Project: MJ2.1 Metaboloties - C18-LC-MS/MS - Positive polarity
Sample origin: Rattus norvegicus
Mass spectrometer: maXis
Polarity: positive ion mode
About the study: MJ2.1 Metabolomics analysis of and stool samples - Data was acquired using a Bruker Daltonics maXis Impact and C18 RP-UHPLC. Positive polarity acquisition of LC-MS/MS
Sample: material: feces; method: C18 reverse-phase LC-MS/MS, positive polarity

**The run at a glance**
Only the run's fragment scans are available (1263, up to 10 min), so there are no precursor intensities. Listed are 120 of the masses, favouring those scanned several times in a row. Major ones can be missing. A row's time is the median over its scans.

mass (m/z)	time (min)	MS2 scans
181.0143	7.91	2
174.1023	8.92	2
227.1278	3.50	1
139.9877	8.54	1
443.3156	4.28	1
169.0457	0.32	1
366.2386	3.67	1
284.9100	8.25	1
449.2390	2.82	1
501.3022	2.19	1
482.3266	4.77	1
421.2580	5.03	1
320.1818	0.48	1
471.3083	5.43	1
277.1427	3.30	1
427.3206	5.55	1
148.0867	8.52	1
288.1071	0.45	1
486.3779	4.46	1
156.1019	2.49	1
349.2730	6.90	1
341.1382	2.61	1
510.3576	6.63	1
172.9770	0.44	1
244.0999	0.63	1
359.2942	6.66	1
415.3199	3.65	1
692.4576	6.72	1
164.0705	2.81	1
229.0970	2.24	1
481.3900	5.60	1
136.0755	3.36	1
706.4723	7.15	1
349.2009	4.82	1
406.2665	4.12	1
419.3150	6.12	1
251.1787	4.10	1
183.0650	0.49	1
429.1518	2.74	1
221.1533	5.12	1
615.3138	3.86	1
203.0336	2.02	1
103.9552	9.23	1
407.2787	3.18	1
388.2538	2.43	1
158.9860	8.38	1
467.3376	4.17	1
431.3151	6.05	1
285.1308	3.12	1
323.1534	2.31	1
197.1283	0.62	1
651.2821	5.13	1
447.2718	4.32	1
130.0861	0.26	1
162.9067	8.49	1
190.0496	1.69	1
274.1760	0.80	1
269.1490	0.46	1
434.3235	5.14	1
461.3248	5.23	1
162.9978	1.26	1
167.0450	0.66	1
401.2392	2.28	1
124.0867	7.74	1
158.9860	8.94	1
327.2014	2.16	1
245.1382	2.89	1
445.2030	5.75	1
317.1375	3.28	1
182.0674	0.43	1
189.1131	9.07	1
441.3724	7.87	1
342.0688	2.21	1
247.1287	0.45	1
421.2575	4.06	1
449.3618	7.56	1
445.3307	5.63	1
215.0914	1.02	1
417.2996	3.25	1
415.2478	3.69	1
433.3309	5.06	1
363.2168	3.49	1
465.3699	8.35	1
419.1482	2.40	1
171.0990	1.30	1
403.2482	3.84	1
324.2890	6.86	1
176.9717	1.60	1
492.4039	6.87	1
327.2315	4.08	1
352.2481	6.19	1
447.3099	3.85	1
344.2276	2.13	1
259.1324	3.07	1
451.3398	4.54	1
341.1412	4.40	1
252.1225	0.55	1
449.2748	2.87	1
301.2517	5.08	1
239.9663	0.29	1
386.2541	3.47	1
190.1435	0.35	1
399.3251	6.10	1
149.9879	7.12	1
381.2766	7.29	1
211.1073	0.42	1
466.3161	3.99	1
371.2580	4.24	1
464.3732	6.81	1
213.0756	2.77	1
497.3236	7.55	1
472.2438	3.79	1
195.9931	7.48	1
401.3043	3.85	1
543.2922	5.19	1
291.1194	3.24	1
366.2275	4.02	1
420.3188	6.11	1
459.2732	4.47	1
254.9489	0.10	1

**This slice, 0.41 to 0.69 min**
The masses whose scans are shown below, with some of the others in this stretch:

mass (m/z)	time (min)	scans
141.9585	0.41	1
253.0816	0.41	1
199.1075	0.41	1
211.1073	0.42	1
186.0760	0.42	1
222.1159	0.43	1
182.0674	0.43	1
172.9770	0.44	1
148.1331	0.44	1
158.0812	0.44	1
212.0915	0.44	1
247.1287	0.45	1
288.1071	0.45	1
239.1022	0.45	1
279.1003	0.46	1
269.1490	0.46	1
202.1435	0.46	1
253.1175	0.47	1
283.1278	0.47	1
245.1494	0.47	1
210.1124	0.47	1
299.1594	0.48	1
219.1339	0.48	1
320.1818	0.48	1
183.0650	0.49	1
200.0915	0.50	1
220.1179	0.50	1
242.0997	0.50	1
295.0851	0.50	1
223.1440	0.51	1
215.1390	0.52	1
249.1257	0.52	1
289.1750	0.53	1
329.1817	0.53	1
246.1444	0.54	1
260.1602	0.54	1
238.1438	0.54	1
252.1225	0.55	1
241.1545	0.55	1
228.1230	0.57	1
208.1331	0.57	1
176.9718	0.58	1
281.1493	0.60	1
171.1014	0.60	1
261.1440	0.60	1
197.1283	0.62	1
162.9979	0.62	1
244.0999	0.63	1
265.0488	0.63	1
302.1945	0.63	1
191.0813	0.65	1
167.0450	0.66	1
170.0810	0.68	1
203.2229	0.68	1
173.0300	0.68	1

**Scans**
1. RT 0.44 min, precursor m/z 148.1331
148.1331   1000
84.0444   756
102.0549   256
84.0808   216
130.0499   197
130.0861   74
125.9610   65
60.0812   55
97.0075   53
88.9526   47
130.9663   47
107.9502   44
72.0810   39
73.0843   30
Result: Ion formula probably C7H18NO2+.

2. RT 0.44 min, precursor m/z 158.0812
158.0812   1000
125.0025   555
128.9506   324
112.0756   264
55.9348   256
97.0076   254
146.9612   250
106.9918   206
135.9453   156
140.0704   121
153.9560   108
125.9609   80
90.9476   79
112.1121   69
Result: Ion formula probably C7H12NO3+. Some main peaks are unassigned, so the spectrum may be mixed.

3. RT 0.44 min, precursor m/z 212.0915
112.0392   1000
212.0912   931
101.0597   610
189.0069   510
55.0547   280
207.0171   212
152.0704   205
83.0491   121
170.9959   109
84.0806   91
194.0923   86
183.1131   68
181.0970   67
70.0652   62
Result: Ion formula C10H14NO4+; adduct and structure open.
Fragment ions:
- 55.0547 C4H7+
- 70.0652 C4H8N+
- 83.0491 C5H7O+
- 84.0806 C5H10N+
- 101.0597 C5H9O2+
- 112.0392 C5H6NO2+
- 152.0704 C8H10NO2+
- 212.0912 C10H14NO4+ (precursor)

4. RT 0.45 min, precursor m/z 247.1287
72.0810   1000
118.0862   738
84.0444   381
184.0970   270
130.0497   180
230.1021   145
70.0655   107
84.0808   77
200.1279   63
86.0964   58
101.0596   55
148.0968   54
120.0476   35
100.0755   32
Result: [M+H]+ of C10H18N2O5; best candidate, uncertain: gamma-glutamylvaline, CC(C)C(NC(=O)CCC(N)C(=O)O)C(=O)O.
Chance of each structure for C10H18N2O5 [M+H]+:
- gamma-glutamylvaline, CC(C)C(NC(=O)CCC(N)C(=O)O)C(=O)O (0.69)
- 2-amino-5-[[(1S)-1-carboxybutyl]amino]-5-oxopentanoic acid, CCCC(NC(=O)CCC(N)C(=O)O)C(=O)O (0.04)
- none of these (0.27)
Fragment ions:
- 70.0655 C4H8N+
- 72.0810 C4H10N+
- 84.0444 C4H6NO+
- 84.0808 C5H10N+
- 86.0964 C5H12N+
- 101.0596 C5H9O2+
- 118.0862 C5H12NO2+
- 130.0497 C5H8NO3+
- 148.0968 C6H14NO3+
- 184.0970 C9H14NO3+
- 230.1021 C10H16NO5+

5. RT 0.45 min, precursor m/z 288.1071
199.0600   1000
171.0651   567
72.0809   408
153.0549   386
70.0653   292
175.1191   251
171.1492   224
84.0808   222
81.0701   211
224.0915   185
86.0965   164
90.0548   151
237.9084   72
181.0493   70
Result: Likely formula C12H17NO7 ([M+H]+, ion C12H18NO7+). Likely class: Carboxylic acids and derivatives.
Fragment ions:
- 70.0653 C4H8N+
- 72.0809 C4H10N+
- 81.0701 C6H9+
- 84.0808 C5H10N+
- 86.0965 C5H12N+
- 90.0548 C3H8NO2+
- 153.0549 C8H9O3+
- 171.0651 C8H11O4+
- 181.0493 C9H9O4+
- 199.0600 C9H11O5+
- 224.0915 C11H14NO4+

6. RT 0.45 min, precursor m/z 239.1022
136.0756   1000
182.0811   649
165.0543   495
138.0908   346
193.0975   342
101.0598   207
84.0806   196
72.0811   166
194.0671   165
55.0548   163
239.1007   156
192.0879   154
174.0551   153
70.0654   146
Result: Likely Gly-Tyr, NCC(=O)NC(Cc1ccc(O)cc1)C(=O)O or a close isomer (C11H14N2O4, [M+H]+).
Fragment ions:
- 55.0548 C4H7+
- 70.0654 C4H8N+
- 72.0811 C4H10N+
- 84.0806 C5H10N+
- 101.0598 C5H9O2+
- 136.0756 C8H10NO+
- 138.0908 C8H12NO+
- 165.0543 C9H9O3+
- 174.0551 C10H8NO2+
- 182.0811 C9H12NO3+
- 193.0975 C10H13N2O2+
- 239.1007 C11H15N2O4+ (precursor)

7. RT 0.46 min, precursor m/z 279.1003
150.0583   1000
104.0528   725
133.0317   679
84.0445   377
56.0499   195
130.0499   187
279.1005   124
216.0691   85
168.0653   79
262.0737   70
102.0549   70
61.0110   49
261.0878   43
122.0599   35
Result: Putatively gamma-Glutamylmethionine (C10H18N2O5S, [M+H]+): CSCCC(NC(=O)CCC(N)C(=O)O)C(=O)O.
Fragment ions:
- 56.0499 C3H6N+
- 61.0110 C2H5S+
- 84.0445 C4H6NO+
- 102.0549 C4H8NO2+ (*CCC(N)C(=O)O)
- 104.0528 C4H10NS+
- 122.0599 C7H8NO+
- 130.0499 C5H8NO3+ (*C(=O)CCC(N)C(=O)O)
- 133.0317 C5H9O2S+ (*C(CCSC)C(=O)O)
- 150.0583 C5H12NO2S+ (*NC(CCSC)C(=O)O)
- 168.0653 C8H10NO3+
- 216.0691 C9H14NO3S+
- 262.0737 C10H16NO5S+
- 279.1005 C10H19N2O5S+ (precursor)

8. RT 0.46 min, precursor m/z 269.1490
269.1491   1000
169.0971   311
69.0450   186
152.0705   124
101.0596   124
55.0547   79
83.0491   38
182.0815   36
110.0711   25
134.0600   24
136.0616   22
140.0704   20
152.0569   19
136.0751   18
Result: Ion formula probably C13H21N2O4+. The call may need more than this one scan.
Fragment ions:
- 55.0547 C4H7+
- 69.0450 C3H5N2+
- 83.0491 C5H7O+
- 101.0596 C5H9O2+
- 134.0600 C8H8NO+
- 136.0751 C8H10NO+
- 140.0704 C7H10NO2+
- 152.0705 C8H10NO2+
- 169.0971 C8H13N2O2+
- 182.0815 C9H12NO3+
- 269.1491 C13H21N2O4+ (precursor)

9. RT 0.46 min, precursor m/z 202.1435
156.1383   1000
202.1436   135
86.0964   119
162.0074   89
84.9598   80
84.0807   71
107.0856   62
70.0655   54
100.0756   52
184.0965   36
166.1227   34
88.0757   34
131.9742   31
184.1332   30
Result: Likely formula C10H19NO3 ([M+H]+, ion C10H20NO3+).
Chance of each structure for C10H19NO3 [M+H]+:
- CC(=O)C(C)NC(CC(C)C)C(=O)O (in silico) (0.08)
- CCC(C)C(NC(C)C(C)=O)C(=O)O (in silico) (0.07)
- none of these (0.85)
Fragment ions:
- 70.0655 C4H8N+
- 84.0807 C5H10N+
- 86.0964 C5H12N+
- 100.0756 C5H10NO+
- 107.0856 C8H11+
- 156.1383 C9H18NO+
- 202.1436 C10H20NO3+ (precursor)

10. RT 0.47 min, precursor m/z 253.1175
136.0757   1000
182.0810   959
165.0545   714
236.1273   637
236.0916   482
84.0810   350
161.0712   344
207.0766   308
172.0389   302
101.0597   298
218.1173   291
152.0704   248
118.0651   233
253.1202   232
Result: Likely formula C12H16N2O4 ([M+H]+, ion C12H17N2O4+).
Fragment ions:
- 84.0810 C5H10N+
- 101.0597 C5H9O2+
- 118.0651 C8H8N+
- 136.0757 C8H10NO+
- 152.0704 C8H10NO2+
- 161.0712 C9H9N2O+
- 165.0545 C9H9O3+
- 172.0389 C10H6NO2+
- 182.0810 C9H12NO3+
- 207.0766 C10H11N2O3+
- 236.0916 C12H14NO4+
- 253.1202 C12H17N2O4+ (precursor)

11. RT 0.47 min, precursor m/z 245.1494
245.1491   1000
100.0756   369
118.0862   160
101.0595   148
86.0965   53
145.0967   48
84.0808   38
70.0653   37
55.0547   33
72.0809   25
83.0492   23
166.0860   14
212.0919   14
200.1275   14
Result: Ion formula C11H21N2O4+; adduct and structure open.
Fragment ions:
- 55.0547 C4H7+
- 70.0653 C4H8N+
- 72.0809 C4H10N+
- 83.0492 C5H7O+
- 84.0808 C5H10N+
- 86.0965 C5H12N+
- 100.0756 C5H10NO+
- 101.0595 C5H9O2+
- 118.0862 C5H12NO2+
- 145.0967 C6H13N2O2+
- 245.1491 C11H21N2O4+ (precursor)

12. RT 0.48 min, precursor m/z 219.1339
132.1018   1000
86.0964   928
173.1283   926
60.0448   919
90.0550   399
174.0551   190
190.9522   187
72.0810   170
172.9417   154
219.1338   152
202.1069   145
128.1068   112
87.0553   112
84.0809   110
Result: [M+H]+ of C9H18N2O4. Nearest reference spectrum Serylleucine, CC(C)CC(NC(=O)C(N)CO)C(=O)O; the fit is partial, so an isomer is as likely. The isomer Ser-Ile (CCC(C)C(NC(=O)C(N)CO)C(=O)O) fits about as well.
Fragment ions:
- 60.0448 C2H6NO+
- 72.0810 C4H10N+
- 84.0809 C5H10N+
- 86.0964 C5H12N+
- 87.0553 C3H7N2O+
- 128.1068 C7H14NO+
- 132.1018 C6H14NO2+
- 173.1283 C8H17N2O2+
- 219.1338 C9H19N2O4+ (precursor)

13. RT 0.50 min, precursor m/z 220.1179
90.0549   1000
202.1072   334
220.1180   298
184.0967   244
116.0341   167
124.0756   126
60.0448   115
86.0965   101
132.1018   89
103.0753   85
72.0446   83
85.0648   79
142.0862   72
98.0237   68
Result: C9H17NO5, seen as [M+H]+. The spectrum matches pantothenic acid, C(O)(C(=O)NCCC(=O)O)C(C)(C)CO (MSI level 2).
Fragment ions:
- 72.0446 C3H6NO+
- 85.0648 C5H9O+
- 86.0965 C5H12N+
- 90.0549 C3H8NO2+
- 98.0237 C4H4NO2+
- 103.0753 C5H11O2+ (*C(O)C(C)(C)CO)
- 116.0341 C4H6NO3+ (*C(=O)NCCC(=O)O)
- 124.0756 C7H10NO+
- 142.0862 C7H12NO2+
- 184.0967 C9H14NO3+
- 202.1072 C9H16NO4+
- 220.1180 C9H18NO5+ (precursor)

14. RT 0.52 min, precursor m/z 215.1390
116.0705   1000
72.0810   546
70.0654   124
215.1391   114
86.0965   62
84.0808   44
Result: [M+H]+, C10H18N2O3, CC(C)C(N)C(=O)N1CCCC1C(=O)O, Valylproline [level 2].
Fragment ions:
- 70.0654 C4H8N+ pyrrolinium (proline/pyrrolidine immonium)
- 72.0810 C4H10N+ valine immonium
- 84.0808 C5H10N+
- 86.0965 C5H12N+
- 116.0705 C5H10NO2+ (*N1CCCC1C(=O)O)
- 215.1391 C10H19N2O3+ (precursor)

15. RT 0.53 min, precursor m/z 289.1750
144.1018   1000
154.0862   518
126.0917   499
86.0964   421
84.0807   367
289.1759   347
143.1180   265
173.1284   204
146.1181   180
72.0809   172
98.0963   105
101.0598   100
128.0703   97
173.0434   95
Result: Likely formula C13H24N2O5 ([M+H]+, ion C13H25N2O5+).
Fragment ions:
- 72.0809 C4H10N+
- 84.0807 C5H10N+
- 86.0964 C5H12N+
- 98.0963 C6H12N+
- 101.0598 C5H9O2+
- 126.0917 C7H12NO+
- 128.0703 C6H10NO2+
- 143.1180 C7H15N2O+
- 144.1018 C7H14NO2+
- 146.1181 C7H16NO2+
- 154.0862 C8H12NO2+
- 173.0434 C7H9O5+
- 173.1284 C8H17N2O2+
- 289.1759 C13H25N2O5+ (precursor)

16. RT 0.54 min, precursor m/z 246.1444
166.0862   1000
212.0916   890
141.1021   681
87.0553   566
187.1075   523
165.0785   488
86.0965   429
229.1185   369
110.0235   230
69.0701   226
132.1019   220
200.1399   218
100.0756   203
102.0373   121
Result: Likely formula C10H19N3O4 ([M+H]+, ion C10H20N3O4+). Likely class: Carboxylic acids and derivatives.
Chance of each structure for C10H19N3O4 [M+H]+:
- Asparaginyl-Isoleucine, CCC(C)C(NC(=O)C(N)CC(N)=O)C(=O)O (0.18)
- Asn-Leu, CC(C)CC(NC(=O)C(N)CC(N)=O)C(=O)O (0.04)
- none of these (0.78)
Fragment ions:
- 69.0701 C5H9+
- 86.0965 C5H12N+
- 87.0553 C3H7N2O+
- 100.0756 C5H10NO+
- 110.0235 C5H4NO2+
- 132.1019 C6H14NO2+
- 141.1021 C7H13N2O+
- 165.0785 C9H11NO2+•
- 166.0862 C9H12NO2+
- 187.1075 C8H15N2O3+
- 200.1399 C9H18N3O2+
- 229.1185 C10H17N2O4+

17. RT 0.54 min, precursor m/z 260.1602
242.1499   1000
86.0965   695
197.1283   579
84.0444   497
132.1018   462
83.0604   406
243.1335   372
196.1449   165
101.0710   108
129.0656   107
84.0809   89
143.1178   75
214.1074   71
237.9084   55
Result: Likely formula C11H21N3O4 ([M+H]+, ion C11H22N3O4+).
Chance of each structure for C11H21N3O4 [M+H]+:
- Gln-Ile, CCC(C)C(NC(=O)C(N)CCC(N)=O)C(=O)O (0.10)
- Gln-Leu, CC(C)CC(NC(=O)C(N)CCC(N)=O)C(=O)O (0.06)
- none of these (0.84)
Fragment ions:
- 83.0604 C4H7N2+
- 84.0444 C4H6NO+
- 84.0809 C5H10N+
- 86.0965 C5H12N+
- 101.0710 C4H9N2O+
- 129.0656 C5H9N2O2+
- 132.1018 C6H14NO2+
- 143.1178 C7H15N2O+
- 196.1449 C10H18N3O+
- 197.1283 C10H17N2O2+
- 214.1074 C10H16NO4+
- 242.1499 C11H20N3O3+
- 243.1335 C11H19N2O4+

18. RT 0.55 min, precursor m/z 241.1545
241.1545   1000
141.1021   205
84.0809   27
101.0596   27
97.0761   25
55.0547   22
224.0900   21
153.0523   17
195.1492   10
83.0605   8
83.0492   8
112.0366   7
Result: Ion formula C12H21N2O3+; adduct and structure open.
Fragment ions:
- 55.0547 C4H7+
- 84.0809 C5H10N+
- 97.0761 C5H9N2+
- 101.0596 C5H9O2+
- 141.1021 C7H13N2O+
- 195.1492 C11H19N2O+
- 241.1545 C12H21N2O3+ (precursor)

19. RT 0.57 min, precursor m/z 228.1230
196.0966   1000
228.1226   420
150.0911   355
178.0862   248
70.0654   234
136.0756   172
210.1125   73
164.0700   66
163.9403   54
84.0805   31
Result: Ion formula C11H18NO4+; adduct and structure open.
Fragment ions:
- 70.0654 C4H8N+
- 136.0756 C8H10NO+
- 150.0911 C9H12NO+
- 164.0700 C9H10NO2+
- 178.0862 C10H12NO2+
- 196.0966 C10H14NO3+
- 210.1125 C11H16NO3+
- 228.1226 C11H18NO4+ (precursor)

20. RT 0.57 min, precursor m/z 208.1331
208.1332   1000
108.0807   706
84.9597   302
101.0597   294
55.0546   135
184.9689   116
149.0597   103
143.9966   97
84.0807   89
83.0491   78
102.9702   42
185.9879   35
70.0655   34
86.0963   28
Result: Ion formula C12H18NO2+; adduct and structure open.
Fragment ions:
- 55.0546 C4H7+
- 70.0655 C4H8N+
- 83.0491 C5H7O+
- 84.0807 C5H10N+
- 101.0597 C5H9O2+
- 108.0807 C7H10N+
- 149.0597 C9H9O2+
- 208.1332 C12H18NO2+ (precursor)

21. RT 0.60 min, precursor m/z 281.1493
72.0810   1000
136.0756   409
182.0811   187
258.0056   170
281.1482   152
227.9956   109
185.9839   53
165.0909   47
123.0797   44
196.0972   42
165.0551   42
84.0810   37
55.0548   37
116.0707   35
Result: Level 3: C14H20N2O4 | [M+H]+ | Val-Tyr or isomer | CC(C)C(N)C(=O)NC(Cc1ccc(O)cc1)C(=O)O.
Fragment ions:
- 55.0548 C4H7+
- 72.0810 C4H10N+
- 136.0756 C8H10NO+
- 165.0551 C9H9O3+
- 182.0811 C9H12NO3+
- 281.1482 C14H21N2O4+ (precursor)

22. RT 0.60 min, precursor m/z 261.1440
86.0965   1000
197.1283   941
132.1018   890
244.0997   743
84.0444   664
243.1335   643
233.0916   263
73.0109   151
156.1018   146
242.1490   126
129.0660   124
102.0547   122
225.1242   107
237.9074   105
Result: Likely formula C11H20N2O5 ([M+H]+, ion C11H21N2O5+).
Chance of each structure for C11H20N2O5 [M+H]+:
- Glu-Leu, CC(C)CC(NC(=O)C(N)CCC(=O)O)C(=O)O (0.19)
- glutamylisoleucine, CCC(C)C(NC(=O)C(N)CCC(=O)O)C(=O)O (0.10)
- none of these (0.71)
Fragment ions:
- 84.0444 C4H6NO+
- 86.0965 C5H12N+
- 102.0547 C4H8NO2+
- 129.0660 C5H9N2O2+
- 132.1018 C6H14NO2+
- 156.1018 C8H14NO2+
- 197.1283 C10H17N2O2+
- 225.1242 C11H17N2O3+
- 243.1335 C11H19N2O4+

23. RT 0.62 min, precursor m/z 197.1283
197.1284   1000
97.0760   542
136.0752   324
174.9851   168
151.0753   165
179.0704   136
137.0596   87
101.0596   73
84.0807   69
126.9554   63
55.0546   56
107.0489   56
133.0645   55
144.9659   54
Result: Ion formula C10H17N2O2+; adduct and structure open.
Chance of each structure for C10H13NO2 [M+NH4]+:
- Salsolinol, CC1NCCc2cc(O)c(O)cc21 (0.36)
- none of these (0.64)
Fragment ions:
- 55.0546 C4H7+
- 84.0807 C5H10N+
- 97.0760 C5H9N2+
- 101.0596 C5H9O2+
- 107.0489 C7H7O+
- 133.0645 C9H9O+
- 136.0752 C8H10NO+
- 137.0596 C8H9O2+
- 151.0753 C9H11O2+
- 197.1284 C10H17N2O2+ (precursor)

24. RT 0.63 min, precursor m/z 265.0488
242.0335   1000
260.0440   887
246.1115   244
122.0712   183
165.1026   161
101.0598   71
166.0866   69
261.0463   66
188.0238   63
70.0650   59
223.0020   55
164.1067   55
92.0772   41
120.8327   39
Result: Fragments with one fitting formula: 122.0712 C6H8N3+, 101.0598 C5H9O2+, 70.0650 C4H8N+. No formula scored well. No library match.

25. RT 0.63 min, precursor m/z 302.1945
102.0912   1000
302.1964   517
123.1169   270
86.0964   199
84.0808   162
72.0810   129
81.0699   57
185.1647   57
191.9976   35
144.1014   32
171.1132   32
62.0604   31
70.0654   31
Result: [M+H]+ of C15H27NO5; best candidate, uncertain: CC1(C)CC(OC(=O)CCC(=O)O)CC(C)(C)N1CCO.
Chance of each structure for C15H27NO5 [M+H]+:
- CC1(C)CC(OC(=O)CCC(=O)O)CC(C)(C)N1CCO (0.62)
- CC1(C)CC(O)CC(C)(C)N1CCOC(=O)CCC(=O)O (0.05)
- CCON1C(C)(C)CC(OC(=O)CCC(=O)O)CC1(C)C (0.04)
- CC(O)N1C(C)(C)CC(OC(=O)CCC(=O)O)CC1(C)C (0.03)
- none of these (0.26)
Fragment ions:
- 72.0810 C4H10N+
- 81.0699 C6H9+
- 84.0808 C5H10N+
- 86.0964 C5H12N+
- 102.0912 C5H12NO+
- 123.1169 C9H15+
- 302.1964 C15H28NO5+ (precursor)

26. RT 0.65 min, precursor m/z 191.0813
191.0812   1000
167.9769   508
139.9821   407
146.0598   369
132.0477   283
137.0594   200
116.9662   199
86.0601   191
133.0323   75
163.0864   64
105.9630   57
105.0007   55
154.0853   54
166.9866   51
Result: Ion formula C10H11N2O2+; adduct and structure open. This ion alone may not settle the call.

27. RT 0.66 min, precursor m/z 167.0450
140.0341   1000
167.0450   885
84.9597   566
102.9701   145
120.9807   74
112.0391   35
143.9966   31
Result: Likely formula C7H6N2O3 ([M+H]+, ion C7H7N2O3+). Likely class: Pyridines and derivatives.
Chance of each structure for C7H6N2O3 [M+H]+:
- 6-carbamoylpyridine-2-carboxylic acid, NC(=O)c1cccc(C(=O)O)n1 (0.12)
- 2-carbamoylpyridine-4-carboxylic acid, NC(=O)c1cc(C(=O)O)ccn1 (0.08)
- none of these (0.80)
Fragment ions:
- 140.0341 C6H6NO3+
- 167.0450 C7H7N2O3+ (precursor)

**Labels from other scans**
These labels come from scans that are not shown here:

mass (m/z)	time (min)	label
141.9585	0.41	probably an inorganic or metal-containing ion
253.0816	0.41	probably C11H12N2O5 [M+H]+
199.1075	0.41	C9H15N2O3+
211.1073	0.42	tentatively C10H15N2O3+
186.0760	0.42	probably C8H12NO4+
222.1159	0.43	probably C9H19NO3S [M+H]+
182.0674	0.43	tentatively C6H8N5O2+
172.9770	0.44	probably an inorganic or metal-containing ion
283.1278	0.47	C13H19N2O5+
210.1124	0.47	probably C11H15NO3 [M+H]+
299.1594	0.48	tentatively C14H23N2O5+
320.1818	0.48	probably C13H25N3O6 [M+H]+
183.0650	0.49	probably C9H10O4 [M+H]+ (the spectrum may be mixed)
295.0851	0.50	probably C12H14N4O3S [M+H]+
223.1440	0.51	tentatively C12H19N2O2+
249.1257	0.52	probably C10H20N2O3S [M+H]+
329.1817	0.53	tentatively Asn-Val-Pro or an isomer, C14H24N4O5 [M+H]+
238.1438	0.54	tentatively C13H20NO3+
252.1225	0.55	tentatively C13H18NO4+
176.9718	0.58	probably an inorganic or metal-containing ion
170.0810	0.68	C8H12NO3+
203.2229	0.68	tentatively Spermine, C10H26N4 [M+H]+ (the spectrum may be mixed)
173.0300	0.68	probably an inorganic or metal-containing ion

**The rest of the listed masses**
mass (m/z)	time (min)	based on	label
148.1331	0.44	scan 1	tentatively C7H18NO2+
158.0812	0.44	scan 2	tentatively C7H12NO3+ (the spectrum may be mixed)
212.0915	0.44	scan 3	C10H14NO4+
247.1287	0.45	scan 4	tentatively gamma-glutamylvaline, C10H18N2O5 [M+H]+
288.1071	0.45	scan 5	probably C12H17NO7 [M+H]+
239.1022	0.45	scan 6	likely Gly-Tyr or an isomer, C11H14N2O4 [M+H]+
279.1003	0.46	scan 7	putatively gamma-Glutamylmethionine, C10H18N2O5S [M+H]+
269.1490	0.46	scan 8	tentatively C13H21N2O4+
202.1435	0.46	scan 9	probably C10H19NO3 [M+H]+
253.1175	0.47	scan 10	probably C12H16N2O4 [M+H]+
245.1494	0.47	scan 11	C11H21N2O4+
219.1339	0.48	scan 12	tentatively Serylleucine or an isomer, C9H18N2O4 [M+H]+
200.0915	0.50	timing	probably [M+NH4]+ of the molecule that gives 183.0650 (C9H10O4)
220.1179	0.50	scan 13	putatively pantothenic acid, C9H17NO5 [M+H]+
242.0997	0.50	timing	probably [M+Na]+ of the molecule that gives 220.1179 (putatively pantothenic acid)
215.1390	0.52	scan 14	putatively Valylproline, C10H18N2O3 [M+H]+
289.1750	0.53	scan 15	probably C13H24N2O5 [M+H]+
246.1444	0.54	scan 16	probably C10H19N3O4 [M+H]+
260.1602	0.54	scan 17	probably C11H21N3O4 [M+H]+
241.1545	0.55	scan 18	C12H21N2O3+
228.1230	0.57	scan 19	C11H18NO4+
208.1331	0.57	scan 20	C12H18NO2+
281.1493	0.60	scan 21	tentatively Val-Tyr or an isomer, C14H20N2O4 [M+H]+
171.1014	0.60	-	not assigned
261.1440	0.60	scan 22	probably C11H20N2O5 [M+H]+
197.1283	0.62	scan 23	C10H17N2O2+
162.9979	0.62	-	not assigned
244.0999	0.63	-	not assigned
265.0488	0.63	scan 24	not assigned
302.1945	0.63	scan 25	tentatively CC1(C)CC(OC(=O)CCC(=O)O)CC(C)(C)N1CCO, C15H27NO5 [M+H]+, usually a lab contaminant
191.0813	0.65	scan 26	probably C10H11N2O2+
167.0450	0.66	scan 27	probably C7H6N2O3 [M+H]+

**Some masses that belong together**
- At 0.49 min, 2 masses probably come from one molecule, C9H10O4: 183.0650 [M+H]+ and 200.0915 [M+NH4]+.
- At 0.50 min, 2 masses probably come from one molecule, putatively pantothenic acid (C9H17NO5): 220.1179 [M+H]+ and 242.0997 [M+Na]+.